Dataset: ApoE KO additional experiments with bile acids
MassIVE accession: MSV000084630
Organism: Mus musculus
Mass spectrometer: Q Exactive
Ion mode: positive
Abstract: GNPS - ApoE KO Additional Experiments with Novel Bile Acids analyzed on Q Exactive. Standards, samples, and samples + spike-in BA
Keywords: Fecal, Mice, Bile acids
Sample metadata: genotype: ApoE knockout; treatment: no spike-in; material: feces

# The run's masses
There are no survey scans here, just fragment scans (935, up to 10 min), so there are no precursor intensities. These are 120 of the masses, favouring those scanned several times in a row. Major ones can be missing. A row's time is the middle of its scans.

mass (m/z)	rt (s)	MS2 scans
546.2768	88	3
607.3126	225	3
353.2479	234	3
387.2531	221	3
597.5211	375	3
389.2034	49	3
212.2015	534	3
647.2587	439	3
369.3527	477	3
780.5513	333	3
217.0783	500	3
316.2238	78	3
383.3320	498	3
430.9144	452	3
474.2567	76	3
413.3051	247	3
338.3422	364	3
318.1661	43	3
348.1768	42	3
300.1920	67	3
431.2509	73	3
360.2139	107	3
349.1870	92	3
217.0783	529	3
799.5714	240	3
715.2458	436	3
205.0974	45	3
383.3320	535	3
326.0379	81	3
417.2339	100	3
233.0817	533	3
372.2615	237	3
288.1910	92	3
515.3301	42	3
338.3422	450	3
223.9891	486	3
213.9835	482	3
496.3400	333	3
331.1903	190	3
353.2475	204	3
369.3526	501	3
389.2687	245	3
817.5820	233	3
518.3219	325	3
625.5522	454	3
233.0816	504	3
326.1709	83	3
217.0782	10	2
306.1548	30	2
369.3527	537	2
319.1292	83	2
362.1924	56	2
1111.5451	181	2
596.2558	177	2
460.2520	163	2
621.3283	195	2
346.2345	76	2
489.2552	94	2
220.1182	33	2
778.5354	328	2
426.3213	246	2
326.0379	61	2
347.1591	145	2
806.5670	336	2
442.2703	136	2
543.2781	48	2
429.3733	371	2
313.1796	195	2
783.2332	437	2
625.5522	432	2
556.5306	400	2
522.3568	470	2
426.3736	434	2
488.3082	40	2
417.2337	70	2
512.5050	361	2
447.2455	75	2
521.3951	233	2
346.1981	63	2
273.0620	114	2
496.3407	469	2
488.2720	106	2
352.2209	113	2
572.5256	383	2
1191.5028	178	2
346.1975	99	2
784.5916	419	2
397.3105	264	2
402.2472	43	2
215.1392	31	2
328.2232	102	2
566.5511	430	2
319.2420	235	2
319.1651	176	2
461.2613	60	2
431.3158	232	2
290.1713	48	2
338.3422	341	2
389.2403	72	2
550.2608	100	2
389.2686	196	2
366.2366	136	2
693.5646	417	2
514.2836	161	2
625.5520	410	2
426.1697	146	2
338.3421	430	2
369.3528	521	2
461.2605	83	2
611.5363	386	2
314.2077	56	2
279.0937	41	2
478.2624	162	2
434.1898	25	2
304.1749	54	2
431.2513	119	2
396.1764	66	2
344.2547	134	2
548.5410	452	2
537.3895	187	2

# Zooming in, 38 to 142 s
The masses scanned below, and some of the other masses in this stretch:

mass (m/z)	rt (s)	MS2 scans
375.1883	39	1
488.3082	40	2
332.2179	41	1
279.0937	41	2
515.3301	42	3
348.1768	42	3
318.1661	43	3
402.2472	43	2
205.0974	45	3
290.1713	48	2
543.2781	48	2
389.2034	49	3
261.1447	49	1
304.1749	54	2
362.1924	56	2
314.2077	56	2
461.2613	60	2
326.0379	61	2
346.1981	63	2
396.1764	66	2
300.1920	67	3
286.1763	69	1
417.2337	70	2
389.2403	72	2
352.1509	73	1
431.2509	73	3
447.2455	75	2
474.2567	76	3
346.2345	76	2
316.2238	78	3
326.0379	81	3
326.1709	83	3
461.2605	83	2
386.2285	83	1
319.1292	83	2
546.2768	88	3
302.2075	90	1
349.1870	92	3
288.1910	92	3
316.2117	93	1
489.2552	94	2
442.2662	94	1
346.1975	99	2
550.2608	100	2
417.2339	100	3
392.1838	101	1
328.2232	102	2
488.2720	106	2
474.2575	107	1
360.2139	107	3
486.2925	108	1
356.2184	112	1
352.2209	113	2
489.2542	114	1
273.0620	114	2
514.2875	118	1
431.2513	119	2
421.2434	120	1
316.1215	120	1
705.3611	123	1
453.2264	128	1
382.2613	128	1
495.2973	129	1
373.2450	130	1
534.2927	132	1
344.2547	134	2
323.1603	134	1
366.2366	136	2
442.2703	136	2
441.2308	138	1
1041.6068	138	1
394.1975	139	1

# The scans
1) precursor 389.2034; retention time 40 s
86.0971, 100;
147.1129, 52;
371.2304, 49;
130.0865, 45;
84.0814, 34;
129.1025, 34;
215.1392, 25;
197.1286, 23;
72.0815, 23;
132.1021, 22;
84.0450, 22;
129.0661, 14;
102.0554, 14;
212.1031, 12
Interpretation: C16H29N4O7+; most likely C16H28N4O7 as [M+H]+. No structure assigned.
Assigned peaks:
  72.0815 = C4H10N+
  84.0450 = C4H6NO+
  84.0814 = C5H10N+
  86.0971 = C5H12N+
  102.0554 = C4H8NO2+
  129.0661 = C5H9N2O2+
  129.1025 = C6H13N2O+
  130.0865 = C6H12NO2+
  132.1021 = C6H14NO2+
  147.1129 = C6H15N2O2+
  197.1286 = C10H17N2O2+
  212.1031 = C9H14N3O3+
  215.1392 = C10H19N2O3+

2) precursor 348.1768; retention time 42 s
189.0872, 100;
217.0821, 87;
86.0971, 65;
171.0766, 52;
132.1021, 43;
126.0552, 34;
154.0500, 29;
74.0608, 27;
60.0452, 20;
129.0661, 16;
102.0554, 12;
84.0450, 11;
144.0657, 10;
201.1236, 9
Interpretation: C14H26N3O7+; most likely C14H25N3O7 as [M+H]+. No structure assigned.
Assigned peaks:
  60.0452 = C2H6NO+
  74.0608 = C3H8NO+
  84.0450 = C4H6NO+
  86.0971 = C5H12N+
  102.0554 = C4H8NO2+
  126.0552 = C6H8NO2+
  129.0661 = C5H9N2O2+
  132.1021 = C6H14NO2+
  144.0657 = C6H10NO3+
  154.0500 = C7H8NO3+
  171.0766 = C7H11N2O3+
  189.0872 = C7H13N2O4+
  201.1236 = C9H17N2O3+
  217.0821 = C8H13N2O5+

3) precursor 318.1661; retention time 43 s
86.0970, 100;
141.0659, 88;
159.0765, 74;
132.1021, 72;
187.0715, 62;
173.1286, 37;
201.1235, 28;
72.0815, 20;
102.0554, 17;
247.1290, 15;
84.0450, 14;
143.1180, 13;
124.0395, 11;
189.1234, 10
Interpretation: C13H24N3O6+; most likely C13H23N3O6 as [M+H]+. No structure assigned.
Assigned peaks:
  72.0815 = C4H10N+
  84.0450 = C4H6NO+
  86.0970 = C5H12N+
  102.0554 = C4H8NO2+
  124.0395 = C6H6NO2+
  132.1021 = C6H14NO2+
  141.0659 = C6H9N2O2+
  143.1180 = C7H15N2O+
  159.0765 = C6H11N2O3+
  173.1286 = C8H17N2O2+
  187.0715 = C7H11N2O4+
  189.1234 = C8H17N2O3+
  201.1235 = C9H17N2O3+
  247.1290 = C10H19N2O5+ (C3H5NO lost)

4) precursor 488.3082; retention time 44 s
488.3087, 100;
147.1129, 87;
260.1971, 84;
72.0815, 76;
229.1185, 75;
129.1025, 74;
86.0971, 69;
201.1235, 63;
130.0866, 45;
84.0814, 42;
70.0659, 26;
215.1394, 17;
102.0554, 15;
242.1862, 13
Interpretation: C22H42N5O7+; most likely C22H41N5O7 as [M+H]+. No structure assigned. Class: Polypeptides.
Assigned peaks:
  70.0659 = C4H8N+
  72.0815 = C4H10N+
  84.0814 = C5H10N+
  86.0971 = C5H12N+
  102.0554 = C4H8NO2+
  129.1025 = C6H13N2O+
  130.0866 = C6H12NO2+
  147.1129 = C6H15N2O2+
  201.1235 = C9H17N2O3+
  215.1394 = C10H19N2O3+
  229.1185 = C10H17N2O4+
  242.1862 = C12H24N3O2+
  260.1971 = C12H26N3O3+
  488.3087 = precursor

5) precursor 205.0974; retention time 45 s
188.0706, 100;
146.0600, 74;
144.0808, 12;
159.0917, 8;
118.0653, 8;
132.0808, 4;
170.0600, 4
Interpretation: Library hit: Tryptophan; C11H12N2O2; [M+H]+; NC(Cc1c[nH]c2ccccc12)C(=O)O. The spectrum does not separate it from O=C(O)CNCc1c[nH]c2ccccc12. (Organoheterocyclic compounds > Indoles and derivatives).
Assigned peaks:
  118.0653 = C8H8N+ (C3H5NO2 lost)
  132.0808 = C9H10N+ (C2H3NO2 lost)
  144.0808 = C10H10N+ (CH3NO2 lost)
  146.0600 = C9H8NO+ (C2H5NO lost)
  159.0917 = C10H11N2+ (CH2O2 lost)
  170.0600 = C11H8NO+ (H2O + NH3 lost)
  188.0706 = C11H10NO2+ (NH3 lost)

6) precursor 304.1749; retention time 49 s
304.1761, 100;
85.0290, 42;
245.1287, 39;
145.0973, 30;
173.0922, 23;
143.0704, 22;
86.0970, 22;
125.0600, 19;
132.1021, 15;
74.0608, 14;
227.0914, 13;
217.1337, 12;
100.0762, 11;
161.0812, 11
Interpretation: Lipid: CAR 7:1;O2 (C14H25NO6, [M+H]+). The places of the oxygens and of any double bond are not determined.
Assigned peaks:
  74.0608 = C3H8NO+
  85.0290 = C4H5O2+
  86.0970 = C5H12N+
  100.0762 = C5H10NO+
  125.0600 = C7H9O2+
  132.1021 = C6H14NO2+
  143.0704 = C7H11O3+
  161.0812 = C7H13O4+
  227.0914 = C11H15O5+
  304.1761 = precursor

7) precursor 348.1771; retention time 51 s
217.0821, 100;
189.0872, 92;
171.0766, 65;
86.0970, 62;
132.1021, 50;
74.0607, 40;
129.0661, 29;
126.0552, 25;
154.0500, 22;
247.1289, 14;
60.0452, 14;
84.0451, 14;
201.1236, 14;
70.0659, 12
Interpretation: C14H26N3O7+; most likely C14H25N3O7 as [M+H]+. No structure assigned.
Assigned peaks:
  60.0452 = C2H6NO+
  70.0659 = C4H8N+
  74.0607 = C3H8NO+
  84.0451 = C4H6NO+
  86.0970 = C5H12N+
  126.0552 = C6H8NO2+
  129.0661 = C5H9N2O2+
  132.1021 = C6H14NO2+
  154.0500 = C7H8NO3+
  171.0766 = C7H11N2O3+
  189.0872 = C7H13N2O4+
  201.1236 = C9H17N2O3+
  217.0821 = C8H13N2O5+
  247.1289 = C10H19N2O5+

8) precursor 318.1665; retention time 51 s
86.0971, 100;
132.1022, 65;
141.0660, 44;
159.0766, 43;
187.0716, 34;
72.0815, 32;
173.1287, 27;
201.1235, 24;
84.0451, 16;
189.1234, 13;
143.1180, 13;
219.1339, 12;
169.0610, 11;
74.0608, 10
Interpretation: C13H24N3O6+; most likely C13H23N3O6 as [M+H]+. No structure assigned.
Assigned peaks:
  72.0815 = C4H10N+
  74.0608 = C3H8NO+
  84.0451 = C4H6NO+
  86.0971 = C5H12N+
  132.1022 = C6H14NO2+
  141.0660 = C6H9N2O2+
  143.1180 = C7H15N2O+
  159.0766 = C6H11N2O3+
  169.0610 = C7H9N2O3+
  173.1287 = C8H17N2O2+
  187.0716 = C7H11N2O4+
  189.1234 = C8H17N2O3+
  201.1235 = C9H17N2O3+
  219.1339 = C9H19N2O4+ (C4H5NO2 lost)

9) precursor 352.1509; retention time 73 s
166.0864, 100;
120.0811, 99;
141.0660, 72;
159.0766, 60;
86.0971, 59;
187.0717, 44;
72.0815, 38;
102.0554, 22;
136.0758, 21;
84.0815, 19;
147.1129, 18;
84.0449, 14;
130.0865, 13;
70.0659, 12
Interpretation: [M+H]+ of C16H21N3O6; a weak lead is Ala-Asp-Phe, CC(N)C(=O)NC(CC(=O)O)C(=O)NC(Cc1ccccc1)C(=O)O or something close to it.
Assigned peaks:
  70.0659 = C4H8N+
  72.0815 = C4H10N+
  84.0449 = C4H6NO+
  84.0815 = C5H10N+
  86.0971 = C5H12N+
  102.0554 = C4H8NO2+
  120.0811 = C8H10N+
  130.0865 = C6H12NO2+
  136.0758 = C8H10NO+
  141.0660 = C6H9N2O2+
  147.1129 = C6H15N2O2+
  159.0766 = C6H11N2O3+
  166.0864 = C9H12NO2+
  187.0717 = C7H11N2O4+

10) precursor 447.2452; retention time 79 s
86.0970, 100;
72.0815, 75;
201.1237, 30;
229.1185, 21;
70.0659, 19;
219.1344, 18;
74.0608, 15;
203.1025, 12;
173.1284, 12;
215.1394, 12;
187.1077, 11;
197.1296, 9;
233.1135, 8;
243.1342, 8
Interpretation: C19H35N4O8+; most likely C19H34N4O8 as [M+H]+. No structure assigned.
Assigned peaks:
  70.0659 = C4H8N+
  72.0815 = C4H10N+
  74.0608 = C3H8NO+
  86.0970 = C5H12N+
  173.1284 = C8H17N2O2+
  187.1077 = C8H15N2O3+
  197.1296 = C10H17N2O2+
  201.1237 = C9H17N2O3+
  203.1025 = C8H15N2O4+
  215.1394 = C10H19N2O3+
  219.1344 = C9H19N2O4+
  229.1185 = C10H17N2O4+
  233.1135 = C9H17N2O5+
  243.1342 = C11H19N2O4+

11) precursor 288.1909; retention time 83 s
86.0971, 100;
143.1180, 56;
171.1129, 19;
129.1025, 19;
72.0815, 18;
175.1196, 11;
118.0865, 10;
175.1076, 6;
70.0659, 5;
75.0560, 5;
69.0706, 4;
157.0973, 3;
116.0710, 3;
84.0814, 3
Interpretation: [M+H]+ of C13H25N3O4; a weak lead is Ile-Gly-Val, CCC(C)C(N)C(=O)NCC(=O)NC(C(=O)O)C(C)C or something close to it. Class: Polypeptides.
Assigned peaks:
  70.0659 = C4H8N+
  72.0815 = C4H10N+
  75.0560 = C2H7N2O+
  86.0971 = C5H12N+
  118.0865 = C5H12NO2+
  129.1025 = C6H13N2O+
  143.1180 = C7H15N2O+
  171.1129 = C8H15N2O2+
  175.1076 = C7H15N2O3+

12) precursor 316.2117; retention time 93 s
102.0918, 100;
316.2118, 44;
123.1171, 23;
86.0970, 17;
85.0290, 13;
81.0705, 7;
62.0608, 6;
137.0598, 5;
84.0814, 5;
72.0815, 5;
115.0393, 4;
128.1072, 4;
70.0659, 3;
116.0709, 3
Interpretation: C16H30NO5+; most likely C16H29NO5 as [M+H]+. No structure assigned.
Ranked candidates for C16H29NO5 [M+H]+:
  CC1(C)CC(OC(=O)CCCC(=O)O)CC(C)(C)N1CCO (in silico): 5%
  COC(=O)CCC(=O)OCCN1C(C)(C)CC(O)CC1(C)C: 3%
  COC(=O)CCC(=O)OC1CC(C)(C)N(CCO)C(C)(C)C1 (in silico): 3%
  none of these: 89%
Assigned peaks:
  62.0608 = C2H8NO+
  72.0815 = C4H10N+
  81.0705 = C6H9+
  84.0814 = C5H10N+
  85.0290 = C4H5O2+
  86.0970 = C5H12N+
  102.0918 = C5H12NO+
  123.1171 = C9H15+
  137.0598 = C8H9O2+
  316.2118 = precursor

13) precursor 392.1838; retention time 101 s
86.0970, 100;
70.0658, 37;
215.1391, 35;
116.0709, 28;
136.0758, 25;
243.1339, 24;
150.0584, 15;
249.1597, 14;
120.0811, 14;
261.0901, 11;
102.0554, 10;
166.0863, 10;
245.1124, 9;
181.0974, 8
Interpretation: C16H30N3O6S+; most likely C16H29N3O6S as [M+H]+. No structure assigned. A better scan would help confirm this.
Assigned peaks:
  70.0658 = C4H8N+
  86.0970 = C5H12N+
  102.0554 = C4H8NO2+
  116.0709 = C5H10NO2+
  120.0811 = C8H10N+
  136.0758 = C8H10NO+
  150.0584 = C5H12NO2S+
  166.0863 = C9H12NO2+
  181.0974 = C9H13N2O2+
  215.1391 = C10H19N2O3+
  243.1339 = C11H19N2O4+
  249.1597 = C14H21N2O2+
  261.0901 = C10H17N2O4S+

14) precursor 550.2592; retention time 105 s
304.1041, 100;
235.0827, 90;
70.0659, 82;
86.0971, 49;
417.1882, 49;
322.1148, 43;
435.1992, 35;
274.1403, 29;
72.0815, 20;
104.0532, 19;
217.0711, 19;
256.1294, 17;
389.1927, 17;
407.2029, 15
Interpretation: C24H36N7O8+; most likely C24H35N7O8 as [M+H]+. No structure assigned. Class: Polypeptides.
Assigned peaks:
  70.0659 = C4H8N+
  72.0815 = C4H10N+
  86.0971 = C5H12N+
  217.0711 = C9H13O6+
  235.0827 = C10H11N4O3+
  256.1294 = C11H18N3O4+
  274.1403 = C11H20N3O5+
  322.1148 = C13H16N5O5+
  407.2029 = C18H27N6O5+
  417.1882 = C19H25N6O5+
  435.1992 = C19H27N6O6+

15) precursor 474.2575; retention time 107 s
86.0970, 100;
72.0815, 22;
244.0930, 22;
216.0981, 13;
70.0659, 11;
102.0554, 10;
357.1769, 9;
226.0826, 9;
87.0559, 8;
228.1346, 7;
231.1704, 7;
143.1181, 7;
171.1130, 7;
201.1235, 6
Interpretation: Best ion formula, uncertain: C20H36N5O8+. A better scan would help confirm this.
Assigned peaks:
  70.0659 = C4H8N+
  72.0815 = C4H10N+
  86.0970 = C5H12N+
  87.0559 = C3H7N2O+
  102.0554 = C4H8NO2+
  143.1181 = C7H15N2O+
  171.1130 = C8H15N2O2+
  201.1235 = C9H17N2O3+
  216.0981 = C8H14N3O4+
  226.0826 = C9H12N3O4+
  228.1346 = C10H18N3O3+
  231.1704 = C11H23N2O3+
  244.0930 = C9H14N3O5+
  357.1769 = C15H25N4O6+

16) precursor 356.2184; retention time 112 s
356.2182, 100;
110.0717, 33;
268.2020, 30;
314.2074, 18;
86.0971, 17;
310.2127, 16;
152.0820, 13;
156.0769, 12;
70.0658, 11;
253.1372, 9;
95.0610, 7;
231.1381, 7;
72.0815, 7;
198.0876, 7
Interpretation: [M+H]+ of C17H29N3O5; best candidate, uncertain: N(alpha)-acetyl-N(tele)-(1,4-dihydroxynonan-3-yl)-histidine, CCCCCC(O)C(CCO)n1cnc(CC(NC(C)=O)C(=O)O)c1. Class: Carboxylic acids and derivatives.
Ranked candidates for C17H29N3O5 [M+H]+:
  N(alpha)-acetyl-N(tele)-(1,4-dihydroxynonan-3-yl)-histidine, CCCCCC(O)C(CCO)n1cnc(CC(NC(C)=O)C(=O)O)c1: 54%
  none of these: 46%
Assigned peaks:
  70.0658 = C4H8N+
  72.0815 = C4H10N+
  86.0971 = C5H12N+
  95.0610 = C5H7N2+
  110.0717 = C5H8N3+
  152.0820 = C7H10N3O+
  156.0769 = C6H10N3O2+
  198.0876 = C8H12N3O3+
  231.1381 = C15H19O2+
  268.2020 = C14H26N3O2+ (C3H4O3 lost)
  310.2127 = C16H28N3O3+ (CH2O2 lost)
  314.2074 = C15H28N3O4+ (C2H2O lost)
  356.2182 = precursor

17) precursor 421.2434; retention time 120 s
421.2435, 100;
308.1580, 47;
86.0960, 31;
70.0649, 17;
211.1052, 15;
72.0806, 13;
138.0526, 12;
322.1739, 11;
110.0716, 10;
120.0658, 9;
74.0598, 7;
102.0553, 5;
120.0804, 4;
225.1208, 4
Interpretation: C19H34N4NaO5+; most likely C19H34N4O5 as [M+Na]+. No structure assigned.
Ranked candidates for C19H34N4O5 [M+Na]+:
  Ile-Gly-Leu-Pro, CCC(C)C(N)C(=O)NCC(=O)NC(CC(C)C)C(=O)N1CCCC1C(=O)O: 7%
  CCC(C)C(N)C(=O)NCC(=O)NC(C(=O)N1CCCC1C(=O)O)C(C)CC (in silico): 6%
  CCC(C)C(NC(=O)CNC(=O)C(N)CC(C)C)C(=O)N1CCCC1C(=O)O (in silico): 3%
  none of these: 84%
Assigned peaks:
  70.0649 = C4H8N+
  72.0806 = C4H10N+
  74.0598 = C3H8NO+
  86.0960 = C5H12N+
  102.0553 = C4H8NO2+
  110.0716 = C5H8N3+
  120.0658 = C4H10NO3+
  120.0804 = C8H10N+
  138.0526 = C5H9NNaO2+
  211.1052 = C8H16N2NaO3+
  225.1208 = C9H18N2NaO3+
  308.1580 = C13H23N3NaO4+
  322.1739 = C14H25N3NaO4+ (C5H9NO lost)
  421.2435 = precursor

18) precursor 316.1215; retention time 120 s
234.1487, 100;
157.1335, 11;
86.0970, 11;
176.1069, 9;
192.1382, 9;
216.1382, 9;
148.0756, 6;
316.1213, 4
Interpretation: Best ion formula, uncertain: C14H22NO5S+.
Assigned peaks:
  86.0970 = C5H12N+
  148.0756 = C9H10NO+
  176.1069 = C11H14NO+
  192.1382 = C12H18NO+
  216.1382 = C14H18NO+
  234.1487 = C14H20NO2+ (H2O3S lost)
  316.1213 = precursor

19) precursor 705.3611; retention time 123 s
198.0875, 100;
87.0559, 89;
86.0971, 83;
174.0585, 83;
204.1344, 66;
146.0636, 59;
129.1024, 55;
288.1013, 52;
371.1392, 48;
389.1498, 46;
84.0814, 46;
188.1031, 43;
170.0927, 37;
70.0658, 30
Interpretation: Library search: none. No formula scored well. Small ions: 170.0927 C7H12N3O2+, 129.1024 C6H13N2O+, 87.0559 C3H7N2O+, 86.0971 C5H12N+, 84.0814 C5H10N+, 70.0658 C4H8N+.

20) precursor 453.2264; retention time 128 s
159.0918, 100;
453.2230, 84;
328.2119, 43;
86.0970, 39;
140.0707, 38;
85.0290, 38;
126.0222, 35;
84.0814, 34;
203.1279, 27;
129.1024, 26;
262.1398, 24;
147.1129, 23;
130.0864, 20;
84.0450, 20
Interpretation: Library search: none. No formula scored well. Small ions: 159.0918 C10H11N2+, 147.1129 C6H15N2O2+, 140.0707 C7H10NO2+, 130.0864 C6H12NO2+, 129.1024 C6H13N2O+, 86.0970 C5H12N+, 85.0290 C4H5O2+, 84.0814 C5H10N+, 84.0450 C4H6NO+.

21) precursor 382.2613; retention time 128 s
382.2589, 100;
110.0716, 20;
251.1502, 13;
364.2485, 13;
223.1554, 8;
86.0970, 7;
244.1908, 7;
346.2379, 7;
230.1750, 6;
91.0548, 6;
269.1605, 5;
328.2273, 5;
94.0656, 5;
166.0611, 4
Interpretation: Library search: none. No formula scored well. Small ions: 110.0716 C5H8N3+, 94.0656 C6H8N+, 91.0548 C7H7+, 86.0970 C5H12N+.

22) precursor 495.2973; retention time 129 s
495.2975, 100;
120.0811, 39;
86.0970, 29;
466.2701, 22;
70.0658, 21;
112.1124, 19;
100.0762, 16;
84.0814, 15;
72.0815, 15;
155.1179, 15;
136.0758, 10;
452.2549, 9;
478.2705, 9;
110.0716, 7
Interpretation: C28H39N4O4+; most likely C28H38N4O4 as [M+H]+. No structure assigned.
Ranked candidates for C28H38N4O4 [M+H]+:
  O=C1CC2NCCCNCCCCN(CCCN1)C(=O)CCc1ccc(O)c(c1)Oc1ccc2cc1 (in silico): 17%
  none of these: 83%
Assigned peaks:
  70.0658 = C4H8N+
  72.0815 = C4H10N+
  84.0814 = C5H10N+
  86.0970 = C5H12N+
  100.0762 = C5H10NO+
  110.0716 = C5H8N3+
  112.1124 = C7H14N+
  120.0811 = C8H10N+
  136.0758 = C8H10NO+
  155.1179 = C8H15N2O+
  452.2549 = C26H34N3O4+ (C2H5N lost)
  466.2701 = C27H36N3O4+ (CH3N lost)
  478.2705 = C28H36N3O4+ (NH3 lost)
  495.2975 = precursor

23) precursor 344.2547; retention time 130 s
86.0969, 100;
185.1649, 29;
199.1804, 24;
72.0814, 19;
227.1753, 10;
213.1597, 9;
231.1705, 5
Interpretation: [M+H]+ of C17H33N3O4; a weak lead is Val-Leu-Ile, CCC(C)C(NC(=O)C(CC(C)C)NC(=O)C(N)C(C)C)C(=O)O or something close to it. Class: Polypeptides.
Assigned peaks:
  72.0814 = C4H10N+
  86.0969 = C5H12N+
  185.1649 = C10H21N2O+
  199.1804 = C11H23N2O+
  213.1597 = C11H21N2O2+
  227.1753 = C12H23N2O2+
  231.1705 = C11H23N2O3+

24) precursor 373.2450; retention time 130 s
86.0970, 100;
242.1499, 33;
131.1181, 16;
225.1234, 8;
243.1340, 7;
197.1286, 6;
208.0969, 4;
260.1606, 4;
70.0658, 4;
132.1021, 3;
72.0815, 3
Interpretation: [M+H]+ of C17H32N4O5; a weak lead is Gln-Leu-Ile, CCC(C)C(NC(=O)C(CC(C)C)NC(=O)C(N)CCC(N)=O)C(=O)O or something close to it.
Assigned peaks:
  86.0970 = C5H12N+
  131.1181 = C6H15N2O+
  197.1286 = C10H17N2O2+
  225.1234 = C11H17N2O3+
  242.1499 = C11H20N3O3+
  243.1340 = C11H19N2O4+
  260.1606 = C11H22N3O4+

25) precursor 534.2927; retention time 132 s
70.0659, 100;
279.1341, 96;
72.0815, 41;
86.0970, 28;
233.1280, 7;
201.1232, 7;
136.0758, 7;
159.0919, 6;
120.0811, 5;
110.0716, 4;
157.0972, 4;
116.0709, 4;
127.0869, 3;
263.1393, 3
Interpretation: Best ion formula, uncertain: C26H40N5O7+.
Assigned peaks:
  70.0659 = C4H8N+
  72.0815 = C4H10N+
  86.0970 = C5H12N+
  110.0716 = C5H8N3+
  120.0811 = C8H10N+
  136.0758 = C8H10NO+
  159.0919 = C10H11N2+
  201.1232 = C9H17N2O3+
  233.1280 = C13H17N2O2+
  279.1341 = C14H19N2O4+

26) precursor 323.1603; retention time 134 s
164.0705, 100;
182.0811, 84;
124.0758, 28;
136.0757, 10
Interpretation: Best ion formula, uncertain: C16H23N2O5+.
Assigned peaks:
  124.0758 = C7H10NO+
  136.0757 = C8H10NO+
  164.0705 = C9H10NO2+
  182.0811 = C9H12NO3+

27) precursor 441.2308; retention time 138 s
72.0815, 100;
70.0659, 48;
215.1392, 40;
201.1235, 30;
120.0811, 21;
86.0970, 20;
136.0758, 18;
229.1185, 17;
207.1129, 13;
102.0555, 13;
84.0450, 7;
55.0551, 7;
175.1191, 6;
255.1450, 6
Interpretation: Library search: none. No formula scored well. Small ions: 136.0758 C8H10NO+, 120.0811 C8H10N+, 102.0555 C4H8NO2+, 86.0970 C5H12N+, 84.0450 C4H6NO+, 72.0815 C4H10N+, 70.0659 C4H8N+.

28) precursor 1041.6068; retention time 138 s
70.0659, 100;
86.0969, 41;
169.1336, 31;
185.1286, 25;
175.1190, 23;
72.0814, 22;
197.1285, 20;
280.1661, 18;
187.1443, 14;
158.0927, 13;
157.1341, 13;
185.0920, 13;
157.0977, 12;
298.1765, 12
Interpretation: Best ion formula, uncertain: C45H81N14O14+.
Assigned peaks:
  70.0659 = C4H8N+
  72.0814 = C4H10N+
  86.0969 = C5H12N+
  157.0977 = C7H13N2O2+
  157.1341 = C8H17N2O+
  158.0927 = C6H12N3O2+
  169.1336 = C9H17N2O+
  175.1190 = C6H15N4O2+
  185.0920 = C8H13N2O3+
  185.1286 = C9H17N2O2+
  187.1443 = C9H19N2O2+
  197.1285 = C10H17N2O2+
  280.1661 = C14H22N3O3+
  298.1765 = C14H24N3O4+

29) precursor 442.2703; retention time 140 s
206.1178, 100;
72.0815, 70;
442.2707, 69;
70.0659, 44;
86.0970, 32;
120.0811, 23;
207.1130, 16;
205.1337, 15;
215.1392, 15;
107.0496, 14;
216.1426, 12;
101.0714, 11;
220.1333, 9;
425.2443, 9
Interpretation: C25H36N3O4+; most likely C25H35N3O4 as [M+H]+. No structure assigned. Class: Phenols.
Ranked candidates for C25H35N3O4 [M+H]+:
  NCCCCN(CCCNC(=O)CCc1ccc(O)cc1)C(=O)CCc1ccc(O)cc1 (in silico): 9%
  O=C(CCc1ccc(O)cc1)NCCCCNCCCNC(=O)CCc1ccc(O)cc1 (in silico): 5%
  none of these: 86%
Assigned peaks:
  70.0659 = C4H8N+
  72.0815 = C4H10N+
  86.0970 = C5H12N+
  101.0714 = C4H9N2O+
  107.0496 = C7H7O+
  120.0811 = C8H10N+
  205.1337 = C12H17N2O+
  206.1178 = C12H16NO2+
  207.1130 = C11H15N2O2+
  215.1392 = C10H19N2O3+
  220.1333 = C13H18NO2+
  425.2443 = C25H33N2O4+ (NH3 lost)
  442.2707 = precursor

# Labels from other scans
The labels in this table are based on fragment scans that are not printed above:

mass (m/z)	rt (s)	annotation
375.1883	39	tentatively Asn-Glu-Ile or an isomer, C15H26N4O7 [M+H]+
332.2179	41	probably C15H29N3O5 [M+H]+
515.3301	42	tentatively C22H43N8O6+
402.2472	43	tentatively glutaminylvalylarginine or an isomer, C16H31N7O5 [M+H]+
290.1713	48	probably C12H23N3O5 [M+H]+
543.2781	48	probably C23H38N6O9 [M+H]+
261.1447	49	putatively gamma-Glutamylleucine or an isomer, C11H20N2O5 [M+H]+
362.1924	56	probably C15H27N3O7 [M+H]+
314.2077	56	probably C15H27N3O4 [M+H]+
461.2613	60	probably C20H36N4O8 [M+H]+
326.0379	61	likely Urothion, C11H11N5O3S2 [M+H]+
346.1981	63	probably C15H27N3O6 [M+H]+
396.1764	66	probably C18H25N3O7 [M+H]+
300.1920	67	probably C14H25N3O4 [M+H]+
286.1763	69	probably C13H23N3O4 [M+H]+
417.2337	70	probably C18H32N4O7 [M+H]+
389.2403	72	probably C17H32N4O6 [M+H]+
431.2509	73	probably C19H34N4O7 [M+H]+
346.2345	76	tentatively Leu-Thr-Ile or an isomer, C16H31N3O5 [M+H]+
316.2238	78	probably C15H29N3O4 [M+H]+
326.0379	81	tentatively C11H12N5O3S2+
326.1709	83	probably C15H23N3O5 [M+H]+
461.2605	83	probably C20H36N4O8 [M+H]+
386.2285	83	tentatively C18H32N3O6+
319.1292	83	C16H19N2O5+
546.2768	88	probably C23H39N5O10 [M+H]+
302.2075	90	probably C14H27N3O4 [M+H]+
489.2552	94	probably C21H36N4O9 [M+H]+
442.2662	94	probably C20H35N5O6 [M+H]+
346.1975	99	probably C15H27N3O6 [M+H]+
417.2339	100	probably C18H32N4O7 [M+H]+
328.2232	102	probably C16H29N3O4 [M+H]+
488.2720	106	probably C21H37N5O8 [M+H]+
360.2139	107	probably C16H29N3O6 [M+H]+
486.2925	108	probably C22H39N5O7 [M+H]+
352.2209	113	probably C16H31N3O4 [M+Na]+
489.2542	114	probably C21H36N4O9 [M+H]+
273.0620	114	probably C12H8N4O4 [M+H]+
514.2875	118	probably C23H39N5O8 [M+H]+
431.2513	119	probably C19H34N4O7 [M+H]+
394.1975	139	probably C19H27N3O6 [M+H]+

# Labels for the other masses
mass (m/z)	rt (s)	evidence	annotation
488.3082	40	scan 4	probably C22H41N5O7 [M+H]+
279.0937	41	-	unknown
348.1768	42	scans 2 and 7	probably C14H25N3O7 [M+H]+
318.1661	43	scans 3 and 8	probably C13H23N3O6 [M+H]+
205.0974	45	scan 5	putatively Tryptophan or an isomer, C11H12N2O2 [M+H]+
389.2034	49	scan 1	probably C16H28N4O7 [M+H]+
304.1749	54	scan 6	CAR 7:1;O2, C14H25NO6 [M+H]+
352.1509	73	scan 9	tentatively Ala-Asp-Phe or an isomer, C16H21N3O6 [M+H]+
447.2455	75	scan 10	probably C19H34N4O8 [M+H]+
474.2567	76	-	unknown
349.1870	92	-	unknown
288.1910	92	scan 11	tentatively Ile-Gly-Val or an isomer, C13H25N3O4 [M+H]+
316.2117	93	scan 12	probably C16H29NO5 [M+H]+
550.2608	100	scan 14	probably C24H35N7O8 [M+H]+
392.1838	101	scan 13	probably C16H29N3O6S [M+H]+
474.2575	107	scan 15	tentatively C20H36N5O8+
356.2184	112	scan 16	tentatively N(alpha)-acetyl-N(tele)-(1,4-dihydroxynonan-3-yl)-histidine, C17H29N3O5 [M+H]+
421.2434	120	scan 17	probably C19H34N4O5 [M+Na]+
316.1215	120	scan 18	tentatively C14H22NO5S+
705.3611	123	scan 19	unknown
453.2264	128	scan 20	unknown
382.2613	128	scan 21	unknown
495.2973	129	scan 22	probably C28H38N4O4 [M+H]+
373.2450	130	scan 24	tentatively Gln-Leu-Ile or an isomer, C17H32N4O5 [M+H]+
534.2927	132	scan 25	tentatively C26H40N5O7+
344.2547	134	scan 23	tentatively Val-Leu-Ile or an isomer, C17H33N3O4 [M+H]+
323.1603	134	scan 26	tentatively C16H23N2O5+
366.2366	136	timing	probably [M+Na]+ of the molecule that gives 344.2547 (tentatively Val-Leu-Ile or an isomer)
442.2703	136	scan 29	probably C25H35N3O4 [M+H]+
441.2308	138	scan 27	unknown
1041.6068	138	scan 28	tentatively C45H81N14O14+

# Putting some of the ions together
- At 134 s, 2 masses probably come from one molecule, tentatively Val-Leu-Ile or an isomer (C17H33N3O4): 344.2547 [M+H]+ and 366.2366 [M+Na]+.